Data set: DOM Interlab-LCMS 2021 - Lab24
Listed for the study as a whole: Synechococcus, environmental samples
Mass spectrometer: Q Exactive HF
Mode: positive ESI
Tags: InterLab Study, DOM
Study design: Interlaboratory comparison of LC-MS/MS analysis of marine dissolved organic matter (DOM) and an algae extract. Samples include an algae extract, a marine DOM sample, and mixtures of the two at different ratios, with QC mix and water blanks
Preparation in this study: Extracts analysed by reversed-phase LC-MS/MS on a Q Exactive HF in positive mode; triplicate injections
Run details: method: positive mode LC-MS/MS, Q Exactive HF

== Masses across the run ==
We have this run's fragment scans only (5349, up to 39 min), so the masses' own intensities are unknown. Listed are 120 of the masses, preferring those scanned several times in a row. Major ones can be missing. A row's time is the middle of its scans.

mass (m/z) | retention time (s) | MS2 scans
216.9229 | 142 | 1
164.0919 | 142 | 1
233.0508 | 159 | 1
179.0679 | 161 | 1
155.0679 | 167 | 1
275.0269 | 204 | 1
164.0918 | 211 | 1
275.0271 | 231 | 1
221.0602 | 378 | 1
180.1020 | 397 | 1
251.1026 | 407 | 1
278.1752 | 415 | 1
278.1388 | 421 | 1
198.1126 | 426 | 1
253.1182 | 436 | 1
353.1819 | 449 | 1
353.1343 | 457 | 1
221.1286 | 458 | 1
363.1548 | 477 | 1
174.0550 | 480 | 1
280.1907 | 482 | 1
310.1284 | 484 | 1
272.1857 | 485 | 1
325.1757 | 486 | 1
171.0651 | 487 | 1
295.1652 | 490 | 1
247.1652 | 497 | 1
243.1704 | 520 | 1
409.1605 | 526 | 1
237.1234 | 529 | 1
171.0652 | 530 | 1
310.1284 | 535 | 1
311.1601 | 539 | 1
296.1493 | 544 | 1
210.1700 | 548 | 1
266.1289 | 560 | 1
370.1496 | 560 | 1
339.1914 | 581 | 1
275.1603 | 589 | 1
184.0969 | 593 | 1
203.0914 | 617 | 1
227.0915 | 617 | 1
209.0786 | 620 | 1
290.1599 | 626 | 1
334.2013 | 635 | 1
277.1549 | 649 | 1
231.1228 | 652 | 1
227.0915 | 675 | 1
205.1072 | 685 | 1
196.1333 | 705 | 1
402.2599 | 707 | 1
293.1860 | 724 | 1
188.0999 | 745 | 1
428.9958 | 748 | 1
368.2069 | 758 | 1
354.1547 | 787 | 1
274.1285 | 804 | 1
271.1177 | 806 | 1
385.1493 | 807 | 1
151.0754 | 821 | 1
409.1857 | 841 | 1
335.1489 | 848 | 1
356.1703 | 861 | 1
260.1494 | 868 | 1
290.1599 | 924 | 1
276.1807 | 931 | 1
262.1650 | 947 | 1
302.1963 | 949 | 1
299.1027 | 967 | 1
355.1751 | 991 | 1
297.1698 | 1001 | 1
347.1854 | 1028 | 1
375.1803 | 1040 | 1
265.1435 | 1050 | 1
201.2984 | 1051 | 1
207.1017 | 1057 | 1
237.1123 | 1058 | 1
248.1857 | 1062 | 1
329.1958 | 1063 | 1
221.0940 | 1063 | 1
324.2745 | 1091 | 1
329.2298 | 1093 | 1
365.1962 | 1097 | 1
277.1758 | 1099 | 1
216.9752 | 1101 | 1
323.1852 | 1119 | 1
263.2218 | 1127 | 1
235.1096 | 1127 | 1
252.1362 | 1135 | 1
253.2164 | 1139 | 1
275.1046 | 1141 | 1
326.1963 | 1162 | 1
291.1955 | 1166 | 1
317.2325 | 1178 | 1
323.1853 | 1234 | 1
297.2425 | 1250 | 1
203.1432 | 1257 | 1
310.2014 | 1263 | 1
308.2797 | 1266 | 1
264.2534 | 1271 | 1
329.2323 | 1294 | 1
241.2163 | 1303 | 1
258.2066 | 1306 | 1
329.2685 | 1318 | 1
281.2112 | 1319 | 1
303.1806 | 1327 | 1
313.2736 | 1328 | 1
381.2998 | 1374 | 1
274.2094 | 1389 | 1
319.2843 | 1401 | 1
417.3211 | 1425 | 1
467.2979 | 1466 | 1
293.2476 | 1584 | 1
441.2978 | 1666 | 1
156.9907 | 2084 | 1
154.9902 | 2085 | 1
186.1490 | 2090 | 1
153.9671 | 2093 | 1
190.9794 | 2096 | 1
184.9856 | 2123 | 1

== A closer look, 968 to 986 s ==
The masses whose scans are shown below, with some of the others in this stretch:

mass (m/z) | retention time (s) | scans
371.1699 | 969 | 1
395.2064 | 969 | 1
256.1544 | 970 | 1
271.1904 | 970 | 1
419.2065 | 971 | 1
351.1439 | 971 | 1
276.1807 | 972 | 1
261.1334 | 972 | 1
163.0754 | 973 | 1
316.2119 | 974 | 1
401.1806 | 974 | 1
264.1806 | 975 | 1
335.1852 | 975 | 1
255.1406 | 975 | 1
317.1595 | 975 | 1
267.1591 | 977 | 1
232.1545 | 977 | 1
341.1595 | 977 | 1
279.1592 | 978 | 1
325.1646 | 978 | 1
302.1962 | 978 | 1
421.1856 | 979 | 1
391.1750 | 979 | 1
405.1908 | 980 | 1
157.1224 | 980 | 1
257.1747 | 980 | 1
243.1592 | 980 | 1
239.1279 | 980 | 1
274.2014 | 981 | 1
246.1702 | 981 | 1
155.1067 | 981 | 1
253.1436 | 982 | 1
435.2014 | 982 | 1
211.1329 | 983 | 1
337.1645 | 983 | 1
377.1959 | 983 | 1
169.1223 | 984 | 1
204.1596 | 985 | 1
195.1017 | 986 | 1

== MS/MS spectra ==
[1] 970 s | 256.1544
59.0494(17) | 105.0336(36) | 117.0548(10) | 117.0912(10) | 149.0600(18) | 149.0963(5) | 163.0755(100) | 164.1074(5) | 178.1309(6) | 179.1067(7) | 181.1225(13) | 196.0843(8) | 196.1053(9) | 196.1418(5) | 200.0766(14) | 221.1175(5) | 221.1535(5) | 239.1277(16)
Ion C13H22NO4+, likely [M+NH4]+ of C13H18O4; structure open. Likely class: Benzene and substituted derivatives.
Fragment ions:
- 59.0494 = C3H7O+
- 105.0336 = C7H5O+
- 117.0548 = C5H9O3+
- 117.0912 = C6H13O2+
- 149.0963 = C10H13O+
- 163.0755 = C10H11O2+
- 164.1074 = C10H14NO+ (loss of C3H8O3)
- 179.1067 = C11H15O2+ (loss of C2H7NO2)
- 181.1225 = C11H17O2+ (loss of C2H5NO2)
- 221.1175 = C13H17O3+ (loss of H2O + NH3)
- 239.1277 = C13H19O4+ (loss of NH3)

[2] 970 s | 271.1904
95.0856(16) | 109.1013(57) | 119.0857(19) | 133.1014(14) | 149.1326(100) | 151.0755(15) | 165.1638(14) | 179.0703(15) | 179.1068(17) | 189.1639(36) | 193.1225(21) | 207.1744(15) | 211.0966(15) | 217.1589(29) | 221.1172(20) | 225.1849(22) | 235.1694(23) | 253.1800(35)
Ion C15H27O4+, likely [M+H]+ of C15H26O4; structure open.
Fragment ions:
- 95.0856 = C7H11+
- 109.1013 = C8H13+
- 119.0857 = C9H11+
- 133.1014 = C10H13+
- 149.1326 = C11H17+
- 165.1638 = C12H21+
- 189.1639 = C14H21+
- 193.1225 = C12H17O2+
- 207.1744 = C14H23O+ (loss of CH2O2 + H2O)
- 217.1589 = C15H21O+ (loss of 3 H2O)
- 225.1849 = C14H25O2+ (loss of CH2O2)
- 235.1694 = C15H23O2+ (loss of 2 H2O)
- 253.1800 = C15H25O3+ (loss of H2O)

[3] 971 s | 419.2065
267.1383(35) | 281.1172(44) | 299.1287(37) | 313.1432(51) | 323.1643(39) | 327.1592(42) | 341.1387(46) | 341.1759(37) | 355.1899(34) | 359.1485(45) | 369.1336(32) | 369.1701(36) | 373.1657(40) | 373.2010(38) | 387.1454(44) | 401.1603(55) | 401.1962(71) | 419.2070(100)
Ion formula C23H31O7+; adduct and structure open.
Chance of each structure for C23H30O7 [M+H]+:
- CCOC1CC(C(=O)OC)C2(C)CCC3C(=O)OC(c4ccoc4)CC3(C)C2C1=O 0.15
- none of these 0.85
Fragment ions:
- 267.1383 = C18H19O2+
- 299.1287 = C18H19O4+
- 313.1432 = C19H21O4+
- 323.1643 = C21H23O3+
- 327.1592 = C20H23O4+ (loss of C3H8O3)
- 341.1387 = C20H21O5+
- 341.1759 = C21H25O4+ (loss of C2H6O3)
- 355.1899 = C22H27O4+ (loss of CH2O2 + H2O)
- 359.1485 = C20H23O6+ (loss of C3H8O)
- 369.1701 = C22H25O5+
- 373.1657 = C21H25O6+ (loss of C2H6O)
- 373.2010 = C22H29O5+ (loss of CH2O2)
- 401.1962 = C23H29O6+ (loss of H2O)
- 419.2070 = precursor

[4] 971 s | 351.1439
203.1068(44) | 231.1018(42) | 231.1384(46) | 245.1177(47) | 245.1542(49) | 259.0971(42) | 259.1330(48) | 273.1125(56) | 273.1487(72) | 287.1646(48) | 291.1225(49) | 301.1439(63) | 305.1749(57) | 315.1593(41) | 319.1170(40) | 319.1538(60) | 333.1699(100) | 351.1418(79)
Losses from the precursor: CH4O to 319.1170, C2H4O2 to 291.1225.

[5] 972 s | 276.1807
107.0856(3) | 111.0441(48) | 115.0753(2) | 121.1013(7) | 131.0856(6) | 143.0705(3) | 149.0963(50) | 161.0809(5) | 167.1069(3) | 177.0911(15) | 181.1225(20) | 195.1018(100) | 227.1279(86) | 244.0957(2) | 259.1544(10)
Ion formula C13H26NO5+; adduct and structure open. Likely class: Fatty Acyls.
Fragment ions:
- 111.0441 = C6H7O2+
- 121.1013 = C9H13+
- 131.0856 = C10H11+
- 149.0963 = C10H13O+
- 161.0809 = C7H13O4+
- 177.0911 = C11H13O2+
- 181.1225 = C11H17O2+
- 195.1018 = C11H15O3+
- 227.1279 = C12H19O4+
- 259.1544 = C13H23O5+ (loss of NH3)

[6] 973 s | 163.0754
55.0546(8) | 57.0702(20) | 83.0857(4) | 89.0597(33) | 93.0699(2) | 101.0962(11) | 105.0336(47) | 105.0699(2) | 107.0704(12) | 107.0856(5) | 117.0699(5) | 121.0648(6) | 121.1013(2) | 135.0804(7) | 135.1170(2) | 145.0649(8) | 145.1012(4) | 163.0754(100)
Ion formula C10H11O2+; adduct and structure open.
Fragment ions:
- 55.0546 = C4H7+
- 105.0336 = C7H5O+ (loss of C3H6O)
- 105.0699 = C8H9+ (loss of C2H2O2)
- 107.0856 = C8H11+ (loss of C2O2)
- 117.0699 = C9H9+ (loss of CH2O2)
- 121.0648 = C8H9O+ (loss of C2H2O)
- 135.0804 = C9H11O+ (loss of CO)
- 145.0649 = C10H9O+ (loss of H2O)
- 163.0754 = precursor

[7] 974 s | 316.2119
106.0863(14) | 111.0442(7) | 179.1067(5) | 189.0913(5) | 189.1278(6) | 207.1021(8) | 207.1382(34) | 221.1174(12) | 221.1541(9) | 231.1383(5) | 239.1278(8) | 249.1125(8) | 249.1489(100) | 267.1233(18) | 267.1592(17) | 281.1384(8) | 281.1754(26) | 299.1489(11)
Ion C16H30NO5+, likely [M+NH4]+ of C16H26O5; structure open.
Fragment ions:
- 111.0442 = C6H7O2+
- 189.1278 = C13H17O+
- 207.1382 = C13H19O2+
- 221.1174 = C13H17O3+
- 221.1541 = C14H21O2+
- 231.1383 = C15H19O2+
- 239.1278 = C13H19O4+
- 249.1489 = C15H21O3+
- 267.1592 = C15H23O4+
- 281.1754 = C16H25O4+ (loss of H2O + NH3)

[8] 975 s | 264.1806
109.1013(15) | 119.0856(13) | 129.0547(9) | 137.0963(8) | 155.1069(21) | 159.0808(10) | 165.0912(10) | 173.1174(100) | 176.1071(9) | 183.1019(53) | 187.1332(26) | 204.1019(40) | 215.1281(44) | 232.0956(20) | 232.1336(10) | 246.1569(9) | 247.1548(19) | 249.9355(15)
Ion C12H26NO5+, likely [M+NH4]+ of C12H22O5; structure open.
Chance of each structure for C12H22O5 [M+NH4]+:
- dimethyl 2-hydroxydecanedioate, COC(=O)CCCCCCCC(O)C(=O)OC 0.45
- dimethyl 2-methoxynonanedioate, COC(=O)CCCCCCC(OC)C(=O)OC 0.04
- none of these 0.51
Fragment ions:
- 109.1013 = C8H13+
- 119.0856 = C9H11+
- 129.0547 = C6H9O3+
- 137.0963 = C9H13O+
- 155.1069 = C9H15O2+
- 165.0912 = C10H13O2+
- 173.1174 = C9H17O3+ (loss of C3H9NO2)
- 176.1071 = C11H14NO+
- 183.1019 = C10H15O3+
- 187.1332 = C10H19O3+ (loss of C2H7NO2)
- 215.1281 = C11H19O4+
- 247.1548 = C12H23O5+ (loss of NH3)

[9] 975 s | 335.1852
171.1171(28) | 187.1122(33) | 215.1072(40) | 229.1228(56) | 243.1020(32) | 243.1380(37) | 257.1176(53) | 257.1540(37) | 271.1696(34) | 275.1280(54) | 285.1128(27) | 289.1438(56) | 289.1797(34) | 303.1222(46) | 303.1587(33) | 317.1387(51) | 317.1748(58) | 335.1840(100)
Ion formula C19H27O5+; adduct and structure open.
Fragment ions:
- 171.1171 = C13H15+
- 187.1122 = C13H15O+
- 215.1072 = C14H15O2+
- 229.1228 = C15H17O2+
- 243.1380 = C16H19O2+ (loss of C3H8O3)
- 257.1176 = C16H17O3+
- 257.1540 = C17H21O2+ (loss of C2H6O3)
- 271.1696 = C18H23O2+ (loss of CH2O2 + H2O)
- 275.1280 = C16H19O4+ (loss of C3H8O)
- 289.1438 = C17H21O4+ (loss of C2H6O)
- 289.1797 = C18H25O3+ (loss of CH2O2)
- 303.1587 = C18H23O4+ (loss of CH4O)
- 317.1748 = C19H25O4+ (loss of H2O)
- 335.1840 = precursor

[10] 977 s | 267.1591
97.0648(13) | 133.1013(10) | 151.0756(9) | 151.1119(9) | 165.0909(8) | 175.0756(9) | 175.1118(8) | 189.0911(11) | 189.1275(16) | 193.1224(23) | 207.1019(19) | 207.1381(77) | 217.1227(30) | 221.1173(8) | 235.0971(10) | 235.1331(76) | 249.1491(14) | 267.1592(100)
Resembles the [M+H]+ spectrum of Methyl jasmonate (CCC=CCC1C(=O)CCC1CC(=O)OC, m/z 225.1485); the precursor differs by +C2H2O. That gives C15H22O4 ([M+H]+). The link is tentative.
Fragment ions:
- 97.0648 = C6H9O+
- 133.1013 = C10H13+
- 151.0756 = C9H11O2+
- 151.1119 = C10H15O+
- 165.0909 = C10H13O2+
- 175.1118 = C12H15O+ (loss of C3H8O3)
- 189.1275 = C13H17O+ (loss of C2H6O3)
- 193.1224 = C12H17O2+ (loss of C3H6O2)
- 207.1019 = C12H15O3+ (loss of C3H8O)
- 207.1381 = C13H19O2+ (loss of C2H4O2)
- 217.1227 = C14H17O2+
- 235.1331 = C14H19O3+ (loss of CH4O)
- 249.1491 = C15H21O3+ (loss of H2O)
- 267.1592 = precursor

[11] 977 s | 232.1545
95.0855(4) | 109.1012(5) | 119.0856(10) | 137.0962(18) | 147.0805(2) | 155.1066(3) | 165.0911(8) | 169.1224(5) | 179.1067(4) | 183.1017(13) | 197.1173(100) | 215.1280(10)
Ion C11H22NO4+, likely [M+NH4]+ of C11H18O4; structure open.
Fragment ions:
- 109.1012 = C8H13+
- 119.0856 = C9H11+
- 137.0962 = C9H13O+
- 165.0911 = C10H13O2+
- 169.1224 = C10H17O2+ (loss of CH5NO2)
- 179.1067 = C11H15O2+ (loss of 2 H2O + NH3)
- 183.1017 = C10H15O3+
- 197.1173 = C11H17O3+ (loss of H2O + NH3)
- 215.1280 = C11H19O4+ (loss of NH3)

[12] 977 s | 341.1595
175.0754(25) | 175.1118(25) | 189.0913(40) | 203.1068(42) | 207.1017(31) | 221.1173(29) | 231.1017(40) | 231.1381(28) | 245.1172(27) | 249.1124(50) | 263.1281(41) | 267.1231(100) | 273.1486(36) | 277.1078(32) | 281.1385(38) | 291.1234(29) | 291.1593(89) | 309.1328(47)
Ion formula C17H25O7+; adduct and structure open.
Fragment ions:
- 175.0754 = C11H11O2+
- 175.1118 = C12H15O+
- 189.0913 = C12H13O2+
- 203.1068 = C13H15O2+
- 207.1017 = C12H15O3+
- 221.1173 = C13H17O3+
- 231.1017 = C14H15O3+
- 231.1381 = C15H19O2+
- 245.1172 = C15H17O3+
- 249.1124 = C14H17O4+ (loss of C3H8O3)
- 263.1281 = C15H19O4+ (loss of C2H6O3)
- 267.1231 = C14H19O5+ (loss of C3H6O2)
- 277.1078 = C15H17O5+
- 281.1385 = C15H21O5+ (loss of C2H4O2)
- 291.1234 = C16H19O5+
- 309.1328 = C16H21O6+ (loss of CH4O)

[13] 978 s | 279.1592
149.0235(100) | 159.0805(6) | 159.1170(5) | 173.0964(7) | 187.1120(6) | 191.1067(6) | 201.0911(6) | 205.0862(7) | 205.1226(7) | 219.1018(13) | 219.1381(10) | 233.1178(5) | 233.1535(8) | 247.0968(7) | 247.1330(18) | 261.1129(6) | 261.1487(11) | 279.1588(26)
Ion formula C16H23O4+; adduct and structure open.
Fragment ions:
- 149.0235 = C8H5O3+
- 159.0805 = C11H11O+
- 159.1170 = C12H15+
- 173.0964 = C12H13O+
- 187.1120 = C13H15O+ (loss of C3H8O3)
- 191.1067 = C12H15O2+ (loss of C4H8O2)
- 201.0911 = C13H13O2+
- 205.0862 = C12H13O3+ (loss of C4H10O)
- 205.1226 = C13H17O2+ (loss of C3H6O2)
- 219.1018 = C13H15O3+ (loss of C3H8O)
- 219.1381 = C14H19O2+ (loss of C2H4O2)
- 233.1178 = C14H17O3+ (loss of C2H6O)
- 233.1535 = C15H21O2+ (loss of CH2O2)
- 247.1330 = C15H19O3+ (loss of CH4O)
- 261.1487 = C16H21O3+ (loss of H2O)
- 279.1588 = precursor

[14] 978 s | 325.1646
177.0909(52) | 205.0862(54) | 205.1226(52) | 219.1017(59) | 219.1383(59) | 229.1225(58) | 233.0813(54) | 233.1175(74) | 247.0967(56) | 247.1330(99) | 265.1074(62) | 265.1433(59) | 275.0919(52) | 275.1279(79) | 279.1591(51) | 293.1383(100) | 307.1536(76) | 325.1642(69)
Ion C17H25O6+, likely [M+H]+ of C17H24O6; structure open.
Fragment ions:
- 177.0909 = C11H13O2+
- 205.0862 = C12H13O3+
- 205.1226 = C13H17O2+
- 219.1017 = C13H15O3+
- 219.1383 = C14H19O2+
- 229.1225 = C15H17O2+
- 233.1175 = C14H17O3+ (loss of C3H8O3)
- 247.0967 = C14H15O4+
- 247.1330 = C15H19O3+ (loss of C2H6O3)
- 265.1074 = C14H17O5+ (loss of C3H8O)
- 265.1433 = C15H21O4+ (loss of C2H4O2)
- 275.1279 = C16H19O4+
- 279.1591 = C16H23O4+ (loss of CH2O2)
- 293.1383 = C16H21O5+ (loss of CH4O)
- 307.1536 = C17H23O5+ (loss of H2O)
- 325.1642 = precursor

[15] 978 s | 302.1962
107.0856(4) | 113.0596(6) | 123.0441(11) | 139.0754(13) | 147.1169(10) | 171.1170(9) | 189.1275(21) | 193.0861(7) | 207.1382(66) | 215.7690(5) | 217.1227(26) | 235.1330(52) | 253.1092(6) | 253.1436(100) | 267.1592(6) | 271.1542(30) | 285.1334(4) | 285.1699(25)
Ion formula C15H28NO5+; adduct and structure open.
Fragment ions:
- 107.0856 = C8H11+
- 113.0596 = C6H9O2+
- 123.0441 = C7H7O2+
- 139.0754 = C8H11O2+
- 147.1169 = C11H15+
- 171.1170 = C13H15+
- 189.1275 = C13H17O+
- 207.1382 = C13H19O2+
- 217.1227 = C14H17O2+
- 235.1330 = C14H19O3+
- 253.1436 = C14H21O4+
- 267.1592 = C15H23O4+ (loss of H2O + NH3)
- 271.1542 = C14H23O5+ (loss of CH5N)
- 285.1699 = C15H25O5+ (loss of NH3)

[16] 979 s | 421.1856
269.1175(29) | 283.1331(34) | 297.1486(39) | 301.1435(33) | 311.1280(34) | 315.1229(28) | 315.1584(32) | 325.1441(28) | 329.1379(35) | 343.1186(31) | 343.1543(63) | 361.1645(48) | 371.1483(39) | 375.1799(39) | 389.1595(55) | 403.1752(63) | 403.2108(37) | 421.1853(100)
Ion C22H29O8+, likely [M+H]+ of C22H28O8; structure open.
Fragment ions:
- 269.1175 = C17H17O3+
- 283.1331 = C18H19O3+
- 297.1486 = C19H21O3+
- 301.1435 = C18H21O4+
- 311.1280 = C19H19O4+
- 315.1229 = C18H19O5+
- 315.1584 = C19H23O4+
- 325.1441 = C20H21O4+
- 329.1379 = C19H21O5+ (loss of C3H8O3)
- 343.1186 = C19H19O6+
- 343.1543 = C20H23O5+ (loss of C2H6O3)
- 361.1645 = C20H25O6+ (loss of C2H4O2)
- 371.1483 = C21H23O6+
- 375.1799 = C21H27O6+ (loss of CH2O2)
- 389.1595 = C21H25O7+ (loss of CH4O)
- 403.1752 = C22H27O7+ (loss of H2O)
- 421.1853 = precursor

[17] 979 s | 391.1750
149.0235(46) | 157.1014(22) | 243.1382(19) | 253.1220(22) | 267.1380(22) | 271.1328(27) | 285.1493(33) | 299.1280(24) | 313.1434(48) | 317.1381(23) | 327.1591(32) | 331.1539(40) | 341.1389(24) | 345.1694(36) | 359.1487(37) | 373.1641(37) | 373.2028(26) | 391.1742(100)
Ion C21H27O7+, likely [M+H]+ of C21H26O7; structure open.
Chance of each structure for C21H26O7 [M+H]+:
- COC1=CC(O)C2CC3OC(=O)CC4C(C)=C(OC)C(=O)C(C2(C)C1=O)C34C 0.08
- Salvinorin B, COC(=O)C1CC(O)C(=O)C2C1(C)CCC1C(=O)OC(c3ccoc3)CC12C 0.06
- none of these 0.86
Fragment ions:
- 149.0235 = C8H5O3+
- 157.1014 = C12H13+
- 243.1382 = C16H19O2+
- 253.1220 = C17H17O2+
- 267.1380 = C18H19O2+
- 271.1328 = C17H19O3+
- 285.1493 = C18H21O3+
- 299.1280 = C18H19O4+ (loss of C3H8O3)
- 313.1434 = C19H21O4+ (loss of C2H6O3)
- 317.1381 = C18H21O5+ (loss of C3H6O2)
- 327.1591 = C20H23O4+ (loss of CH2O2 + H2O)
- 331.1539 = C19H23O5+ (loss of C2H4O2)
- 341.1389 = C20H21O5+
- 345.1694 = C20H25O5+ (loss of CH2O2)
- 359.1487 = C20H23O6+ (loss of CH4O)
- 373.1641 = C21H25O6+ (loss of H2O)
- 391.1742 = precursor

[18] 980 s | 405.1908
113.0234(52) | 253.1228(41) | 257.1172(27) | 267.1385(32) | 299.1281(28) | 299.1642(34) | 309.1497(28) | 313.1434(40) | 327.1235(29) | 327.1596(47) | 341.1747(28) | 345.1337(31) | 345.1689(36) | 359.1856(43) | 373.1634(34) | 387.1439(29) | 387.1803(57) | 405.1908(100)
Ion C22H29O7+, likely [M+H]+ of C22H28O7; structure open.
Fragment ions:
- 113.0234 = C5H5O3+
- 253.1228 = C17H17O2+
- 257.1172 = C16H17O3+
- 267.1385 = C18H19O2+
- 299.1281 = C18H19O4+
- 299.1642 = C19H23O3+
- 309.1497 = C20H21O3+
- 313.1434 = C19H21O4+ (loss of C3H8O3)
- 327.1235 = C19H19O5+
- 327.1596 = C20H23O4+ (loss of C2H6O3)
- 341.1747 = C21H25O4+ (loss of CH2O2 + H2O)
- 345.1337 = C19H21O6+ (loss of C3H8O)
- 359.1856 = C21H27O5+ (loss of CH2O2)
- 387.1803 = C22H27O6+ (loss of H2O)
- 405.1908 = precursor

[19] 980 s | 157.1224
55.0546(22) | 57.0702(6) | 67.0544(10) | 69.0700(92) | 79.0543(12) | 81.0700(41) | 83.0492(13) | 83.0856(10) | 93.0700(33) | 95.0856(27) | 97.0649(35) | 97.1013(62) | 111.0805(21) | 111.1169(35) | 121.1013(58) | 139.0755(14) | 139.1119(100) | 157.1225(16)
Ion C9H17O2+, likely [M+H]+ of C9H16O2; structure open. Likely class: Lactones.
Chance of each structure for C9H16O2 [M+H]+:
- Hept-trans-2-en-1-yl acetate, CCCCC=CCOC(C)=O 0.03
- hex-2-en-1-yl propanoate, CCCC=CCOC(=O)CC 0.03
- Delta-nonalactone, CCCCC1CCCC(=O)O1 0.03
- Allyl hexanoate, C=CCOC(=O)CCCCC 0.03
- none of these 0.88
Fragment ions:
- 55.0546 = C4H7+
- 57.0702 = C4H9+
- 67.0544 = C5H7+ (loss of C4H10O2)
- 69.0700 = C5H9+ (loss of C4H8O2)
- 79.0543 = C6H7+
- 81.0700 = C6H9+ (loss of C3H8O2)
- 83.0492 = C5H7O+ (loss of C4H10O)
- 83.0856 = C6H11+ (loss of C3H6O2)
- 93.0700 = C7H9+
- 95.0856 = C7H11+ (loss of C2H6O2)
- 97.0649 = C6H9O+ (loss of C3H8O)
- 97.1013 = C7H13+ (loss of C2H4O2)
- 111.0805 = C7H11O+ (loss of C2H6O)
- 111.1169 = C8H15+ (loss of CH2O2)
- 121.1013 = C9H13+ (loss of 2 H2O)
- 139.1119 = C9H15O+ (loss of H2O)
- 157.1225 = precursor

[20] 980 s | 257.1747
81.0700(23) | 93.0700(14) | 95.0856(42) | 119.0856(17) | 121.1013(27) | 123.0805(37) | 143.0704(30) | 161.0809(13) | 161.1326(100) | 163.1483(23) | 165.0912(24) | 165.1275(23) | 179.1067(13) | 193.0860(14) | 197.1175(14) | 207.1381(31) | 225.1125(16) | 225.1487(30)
Ion formula C14H25O4+; adduct and structure open.
Fragment ions:
- 81.0700 = C6H9+
- 93.0700 = C7H9+
- 95.0856 = C7H11+
- 119.0856 = C9H11+
- 121.1013 = C9H13+
- 123.0805 = C8H11O+
- 143.0704 = C7H11O3+
- 161.0809 = C7H13O4+ (loss of C7H12)
- 161.1326 = C12H17+
- 163.1483 = C12H19+ (loss of C2H6O4)
- 165.1275 = C11H17O+ (loss of C3H8O3)
- 179.1067 = C11H15O2+
- 197.1175 = C11H17O3+ (loss of C3H8O)
- 207.1381 = C13H19O2+
- 225.1487 = C13H21O3+ (loss of CH4O)

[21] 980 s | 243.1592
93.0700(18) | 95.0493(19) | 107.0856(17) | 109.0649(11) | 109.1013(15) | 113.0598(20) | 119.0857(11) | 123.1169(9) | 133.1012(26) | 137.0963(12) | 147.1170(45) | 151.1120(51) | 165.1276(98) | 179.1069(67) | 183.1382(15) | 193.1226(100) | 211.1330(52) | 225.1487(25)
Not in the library, but it fragments like Methyl jasmonate (CCC=CCC1C(=O)CCC1CC(=O)OC) offset by +18.0106 = +H2O. Ion formula C13H23O4+. The formula is firmer than the structure.
Fragment ions:
- 93.0700 = C7H9+
- 95.0493 = C6H7O+
- 107.0856 = C8H11+
- 109.0649 = C7H9O+
- 109.1013 = C8H13+
- 113.0598 = C6H9O2+
- 119.0857 = C9H11+
- 123.1169 = C9H15+
- 133.1012 = C10H13+
- 137.0963 = C9H13O+
- 147.1170 = C11H15+
- 151.1120 = C10H15O+ (loss of C3H8O3)
- 165.1276 = C11H17O+ (loss of C2H6O3)
- 183.1382 = C11H19O2+ (loss of C2H4O2)
- 193.1226 = C12H17O2+
- 211.1330 = C12H19O3+ (loss of CH4O)
- 225.1487 = C13H21O3+ (loss of H2O)

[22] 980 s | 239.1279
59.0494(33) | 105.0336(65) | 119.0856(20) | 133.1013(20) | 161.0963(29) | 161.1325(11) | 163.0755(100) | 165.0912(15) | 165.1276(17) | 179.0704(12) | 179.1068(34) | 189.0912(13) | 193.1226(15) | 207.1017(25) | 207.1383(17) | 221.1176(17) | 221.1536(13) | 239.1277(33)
Ion C13H19O4+, likely [M+H]+ of C13H18O4; structure open.
Fragment ions:
- 59.0494 = C3H7O+
- 105.0336 = C7H5O+
- 119.0856 = C9H11+
- 133.1013 = C10H13+
- 161.0963 = C11H13O+ (loss of C2H6O3)
- 161.1325 = C12H17+ (loss of CH2O4)
- 163.0755 = C10H11O2+ (loss of C3H8O2)
- 165.0912 = C10H13O2+ (loss of C3H6O2)
- 165.1276 = C11H17O+ (loss of C2H2O3)
- 179.0704 = C10H11O3+ (loss of C3H8O)
- 179.1068 = C11H15O2+ (loss of C2H4O2)
- 189.0912 = C12H13O2+
- 193.1226 = C12H17O2+ (loss of CH2O2)
- 207.1017 = C12H15O3+ (loss of CH4O)
- 221.1176 = C13H17O3+ (loss of H2O)
- 239.1277 = precursor

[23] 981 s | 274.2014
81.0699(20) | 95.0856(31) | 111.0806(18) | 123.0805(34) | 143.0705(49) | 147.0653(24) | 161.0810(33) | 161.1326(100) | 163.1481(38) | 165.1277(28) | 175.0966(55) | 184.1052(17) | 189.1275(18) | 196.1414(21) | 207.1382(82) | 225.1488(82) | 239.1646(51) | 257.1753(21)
Ion formula C14H28NO4+; adduct and structure open.
Fragment ions:
- 81.0699 = C6H9+
- 95.0856 = C7H11+
- 111.0806 = C7H11O+
- 123.0805 = C8H11O+
- 143.0705 = C7H11O3+
- 147.0653 = C6H11O4+
- 161.0810 = C7H13O4+
- 161.1326 = C12H17+
- 163.1481 = C12H19+
- 165.1277 = C11H17O+
- 175.0966 = C8H15O4+ (loss of C6H13N)
- 189.1275 = C13H17O+
- 207.1382 = C13H19O2+
- 225.1488 = C13H21O3+
- 239.1646 = C14H23O3+ (loss of H2O + NH3)
- 257.1753 = C14H25O4+ (loss of NH3)

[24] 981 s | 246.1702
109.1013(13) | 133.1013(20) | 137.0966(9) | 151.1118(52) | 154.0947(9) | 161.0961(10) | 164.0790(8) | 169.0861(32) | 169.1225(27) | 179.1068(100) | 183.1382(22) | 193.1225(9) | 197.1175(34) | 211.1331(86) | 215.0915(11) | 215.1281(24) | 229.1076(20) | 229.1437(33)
Ion formula C12H24NO4+; adduct and structure open.
Fragment ions:
- 109.1013 = C8H13+
- 133.1013 = C10H13+
- 137.0966 = C9H13O+
- 151.1118 = C10H15O+
- 161.0961 = C11H13O+
- 169.0861 = C9H13O3+
- 169.1225 = C10H17O2+ (loss of C2H7NO2)
- 179.1068 = C11H15O2+
- 183.1382 = C11H19O2+ (loss of CH5NO2)
- 193.1225 = C12H17O2+ (loss of 2 H2O + NH3)
- 197.1175 = C11H17O3+
- 211.1331 = C12H19O3+ (loss of H2O + NH3)
- 215.1281 = C11H19O4+ (loss of CH5N)
- 229.1437 = C12H21O4+ (loss of NH3)

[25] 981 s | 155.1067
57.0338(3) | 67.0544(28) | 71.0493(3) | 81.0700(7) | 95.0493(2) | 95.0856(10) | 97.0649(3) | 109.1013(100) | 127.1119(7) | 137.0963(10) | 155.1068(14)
Ion formula C9H15O2+; adduct and structure open.
Fragment ions:
- 67.0544 = C5H7+ (loss of C4H8O2)
- 81.0700 = C6H9+ (loss of C3H6O2)
- 95.0856 = C7H11+ (loss of C2H4O2)
- 109.1013 = C8H13+ (loss of CH2O2)
- 127.1119 = C8H15O+ (loss of CO)
- 137.0963 = C9H13O+ (loss of H2O)
- 155.1068 = precursor

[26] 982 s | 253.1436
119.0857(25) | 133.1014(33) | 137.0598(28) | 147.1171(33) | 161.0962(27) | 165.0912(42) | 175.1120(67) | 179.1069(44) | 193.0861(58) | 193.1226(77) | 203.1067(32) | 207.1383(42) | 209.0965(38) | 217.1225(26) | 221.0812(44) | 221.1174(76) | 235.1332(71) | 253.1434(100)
Ion formula C14H21O4+; adduct and structure open.
Fragment ions:
- 119.0857 = C9H11+
- 133.1014 = C10H13+
- 137.0598 = C8H9O2+
- 147.1171 = C11H15+
- 161.0962 = C11H13O+ (loss of C3H8O3)
- 165.0912 = C10H13O2+ (loss of C4H8O2)
- 175.1120 = C12H15O+ (loss of C2H6O3)
- 179.1069 = C11H15O2+ (loss of C3H6O2)
- 193.0861 = C11H13O3+ (loss of C3H8O)
- 193.1226 = C12H17O2+ (loss of C2H4O2)
- 203.1067 = C13H15O2+
- 207.1383 = C13H19O2+ (loss of CH2O2)
- 217.1225 = C14H17O2+ (loss of 2 H2O)
- 221.1174 = C13H17O3+ (loss of CH4O)
- 235.1332 = C14H19O3+ (loss of H2O)
- 253.1434 = precursor

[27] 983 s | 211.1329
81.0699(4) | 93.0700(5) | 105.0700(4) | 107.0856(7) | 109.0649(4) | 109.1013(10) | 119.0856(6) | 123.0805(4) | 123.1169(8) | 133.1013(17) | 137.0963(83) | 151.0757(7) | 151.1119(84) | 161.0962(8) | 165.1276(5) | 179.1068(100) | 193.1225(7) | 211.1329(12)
Level 3: related to the [M+H]+ ion of Methyl jasmonate, CCC=CCC1C(=O)CCC1CC(=O)OC, with -CH2 (-14.0157 Da). So [M+H]+ of C12H18O3. The link is tentative.
Fragment ions:
- 81.0699 = C6H9+
- 93.0700 = C7H9+
- 105.0700 = C8H9+
- 107.0856 = C8H11+
- 109.0649 = C7H9O+
- 109.1013 = C8H13+
- 119.0856 = C9H11+ (loss of C3H8O3)
- 123.0805 = C8H11O+ (loss of C4H8O2)
- 123.1169 = C9H15+ (loss of C3H4O3)
- 133.1013 = C10H13+ (loss of C2H6O3)
- 137.0963 = C9H13O+ (loss of C3H6O2)
- 151.0757 = C9H11O2+ (loss of C3H8O)
- 151.1119 = C10H15O+ (loss of C2H4O2)
- 161.0962 = C11H13O+
- 165.1276 = C11H17O+ (loss of CH2O2)
- 179.1068 = C11H15O2+ (loss of CH4O)
- 193.1225 = C12H17O2+ (loss of H2O)
- 211.1329 = precursor

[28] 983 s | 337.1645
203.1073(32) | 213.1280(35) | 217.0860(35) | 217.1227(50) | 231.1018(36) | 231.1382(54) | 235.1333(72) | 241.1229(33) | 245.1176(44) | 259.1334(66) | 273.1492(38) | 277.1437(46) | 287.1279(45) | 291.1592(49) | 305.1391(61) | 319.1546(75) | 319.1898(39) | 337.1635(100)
Ion formula C18H25O6+; adduct and structure open.
Fragment ions:
- 203.1073 = C13H15O2+
- 213.1280 = C15H17O+
- 217.0860 = C13H13O3+
- 217.1227 = C14H17O2+
- 231.1018 = C14H15O3+
- 231.1382 = C15H19O2+
- 235.1333 = C14H19O3+
- 241.1229 = C16H17O2+
- 245.1176 = C15H17O3+ (loss of C3H8O3)
- 259.1334 = C16H19O3+ (loss of C2H6O3)
- 273.1492 = C17H21O3+ (loss of CH2O2 + H2O)
- 277.1437 = C16H21O4+ (loss of C2H4O2)
- 287.1279 = C17H19O4+
- 291.1592 = C17H23O4+ (loss of CH2O2)
- 305.1391 = C17H21O5+ (loss of CH4O)
- 319.1546 = C18H23O5+ (loss of H2O)
- 337.1635 = precursor

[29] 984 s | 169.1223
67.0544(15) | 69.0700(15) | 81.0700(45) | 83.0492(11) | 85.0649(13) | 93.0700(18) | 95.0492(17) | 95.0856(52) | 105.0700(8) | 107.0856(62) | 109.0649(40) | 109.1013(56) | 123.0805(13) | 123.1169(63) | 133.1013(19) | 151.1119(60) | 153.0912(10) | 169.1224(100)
Ion formula C10H17O2+; adduct and structure open.
Fragment ions:
- 67.0544 = C5H7+
- 69.0700 = C5H9+
- 81.0700 = C6H9+ (loss of C4H8O2)
- 83.0492 = C5H7O+ (loss of C5H10O)
- 85.0649 = C5H9O+ (loss of C5H8O)
- 93.0700 = C7H9+ (loss of C3H8O2)
- 95.0492 = C6H7O+ (loss of C4H10O)
- 95.0856 = C7H11+ (loss of C3H6O2)
- 105.0700 = C8H9+
- 107.0856 = C8H11+ (loss of C2H6O2)
- 109.0649 = C7H9O+ (loss of C3H8O)
- 109.1013 = C8H13+ (loss of C2H4O2)
- 123.0805 = C8H11O+ (loss of C2H6O)
- 123.1169 = C9H15+ (loss of CH2O2)
- 133.1013 = C10H13+ (loss of 2 H2O)
- 151.1119 = C10H15O+ (loss of H2O)
- 153.0912 = C9H13O2+ (loss of CH4)
- 169.1224 = precursor

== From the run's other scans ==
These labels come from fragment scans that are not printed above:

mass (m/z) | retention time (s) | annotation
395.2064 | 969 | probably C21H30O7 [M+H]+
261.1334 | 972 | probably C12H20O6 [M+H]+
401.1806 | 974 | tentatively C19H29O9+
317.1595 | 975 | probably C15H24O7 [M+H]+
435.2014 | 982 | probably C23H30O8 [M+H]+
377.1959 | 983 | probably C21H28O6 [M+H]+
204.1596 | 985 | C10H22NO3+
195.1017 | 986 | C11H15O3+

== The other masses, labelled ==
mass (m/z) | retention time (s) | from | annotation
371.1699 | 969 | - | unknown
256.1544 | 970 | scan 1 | probably C13H18O4 [M+NH4]+
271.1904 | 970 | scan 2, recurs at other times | probably C15H26O4 [M+H]+ (perhaps background, or a peak's tail)
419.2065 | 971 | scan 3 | C23H31O7+
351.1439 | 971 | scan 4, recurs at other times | unknown (perhaps background, or a peak's tail)
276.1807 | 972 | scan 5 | C13H26NO5+
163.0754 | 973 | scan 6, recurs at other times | C10H11O2+ (perhaps background, or a peak's tail)
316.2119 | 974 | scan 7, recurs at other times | probably C16H26O5 [M+NH4]+ (perhaps background, or a peak's tail)
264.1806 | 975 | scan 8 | probably C12H22O5 [M+NH4]+
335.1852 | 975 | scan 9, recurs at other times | C19H27O5+ (perhaps background, or a peak's tail)
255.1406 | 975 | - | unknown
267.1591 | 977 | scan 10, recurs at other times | probably C15H22O4 [M+H]+ (perhaps background, or a peak's tail)
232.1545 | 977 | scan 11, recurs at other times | probably C11H18O4 [M+NH4]+ (perhaps background, or a peak's tail)
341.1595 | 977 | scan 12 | C17H25O7+
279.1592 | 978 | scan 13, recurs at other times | C16H23O4+ (perhaps background, or a peak's tail)
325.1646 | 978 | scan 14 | probably C17H24O6 [M+H]+
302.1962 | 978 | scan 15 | C15H28NO5+
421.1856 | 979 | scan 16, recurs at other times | probably C22H28O8 [M+H]+ (perhaps background, or a peak's tail)
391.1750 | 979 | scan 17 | probably C21H26O7 [M+H]+
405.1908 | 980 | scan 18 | probably C22H28O7 [M+H]+
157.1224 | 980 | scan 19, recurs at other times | probably C9H16O2 [M+H]+ (perhaps background, or a peak's tail)
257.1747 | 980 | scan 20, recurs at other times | C14H25O4+ (perhaps background, or a peak's tail)
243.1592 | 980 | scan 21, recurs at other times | C13H23O4+ (perhaps background, or a peak's tail)
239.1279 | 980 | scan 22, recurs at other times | probably C13H18O4 [M+H]+ (perhaps background, or a peak's tail)
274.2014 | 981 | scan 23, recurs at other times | C14H28NO4+ (perhaps background, or a peak's tail)
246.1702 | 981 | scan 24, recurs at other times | C12H24NO4+ (perhaps background, or a peak's tail)
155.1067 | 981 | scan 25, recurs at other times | C9H15O2+ (perhaps background, or a peak's tail)
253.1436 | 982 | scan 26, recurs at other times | C14H21O4+ (perhaps background, or a peak's tail)
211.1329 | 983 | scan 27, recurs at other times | probably C12H18O3 [M+H]+ (perhaps background, or a peak's tail)
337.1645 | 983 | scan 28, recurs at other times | C18H25O6+ (perhaps background, or a peak's tail)
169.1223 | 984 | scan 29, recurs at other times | C10H17O2+ (perhaps background, or a peak's tail)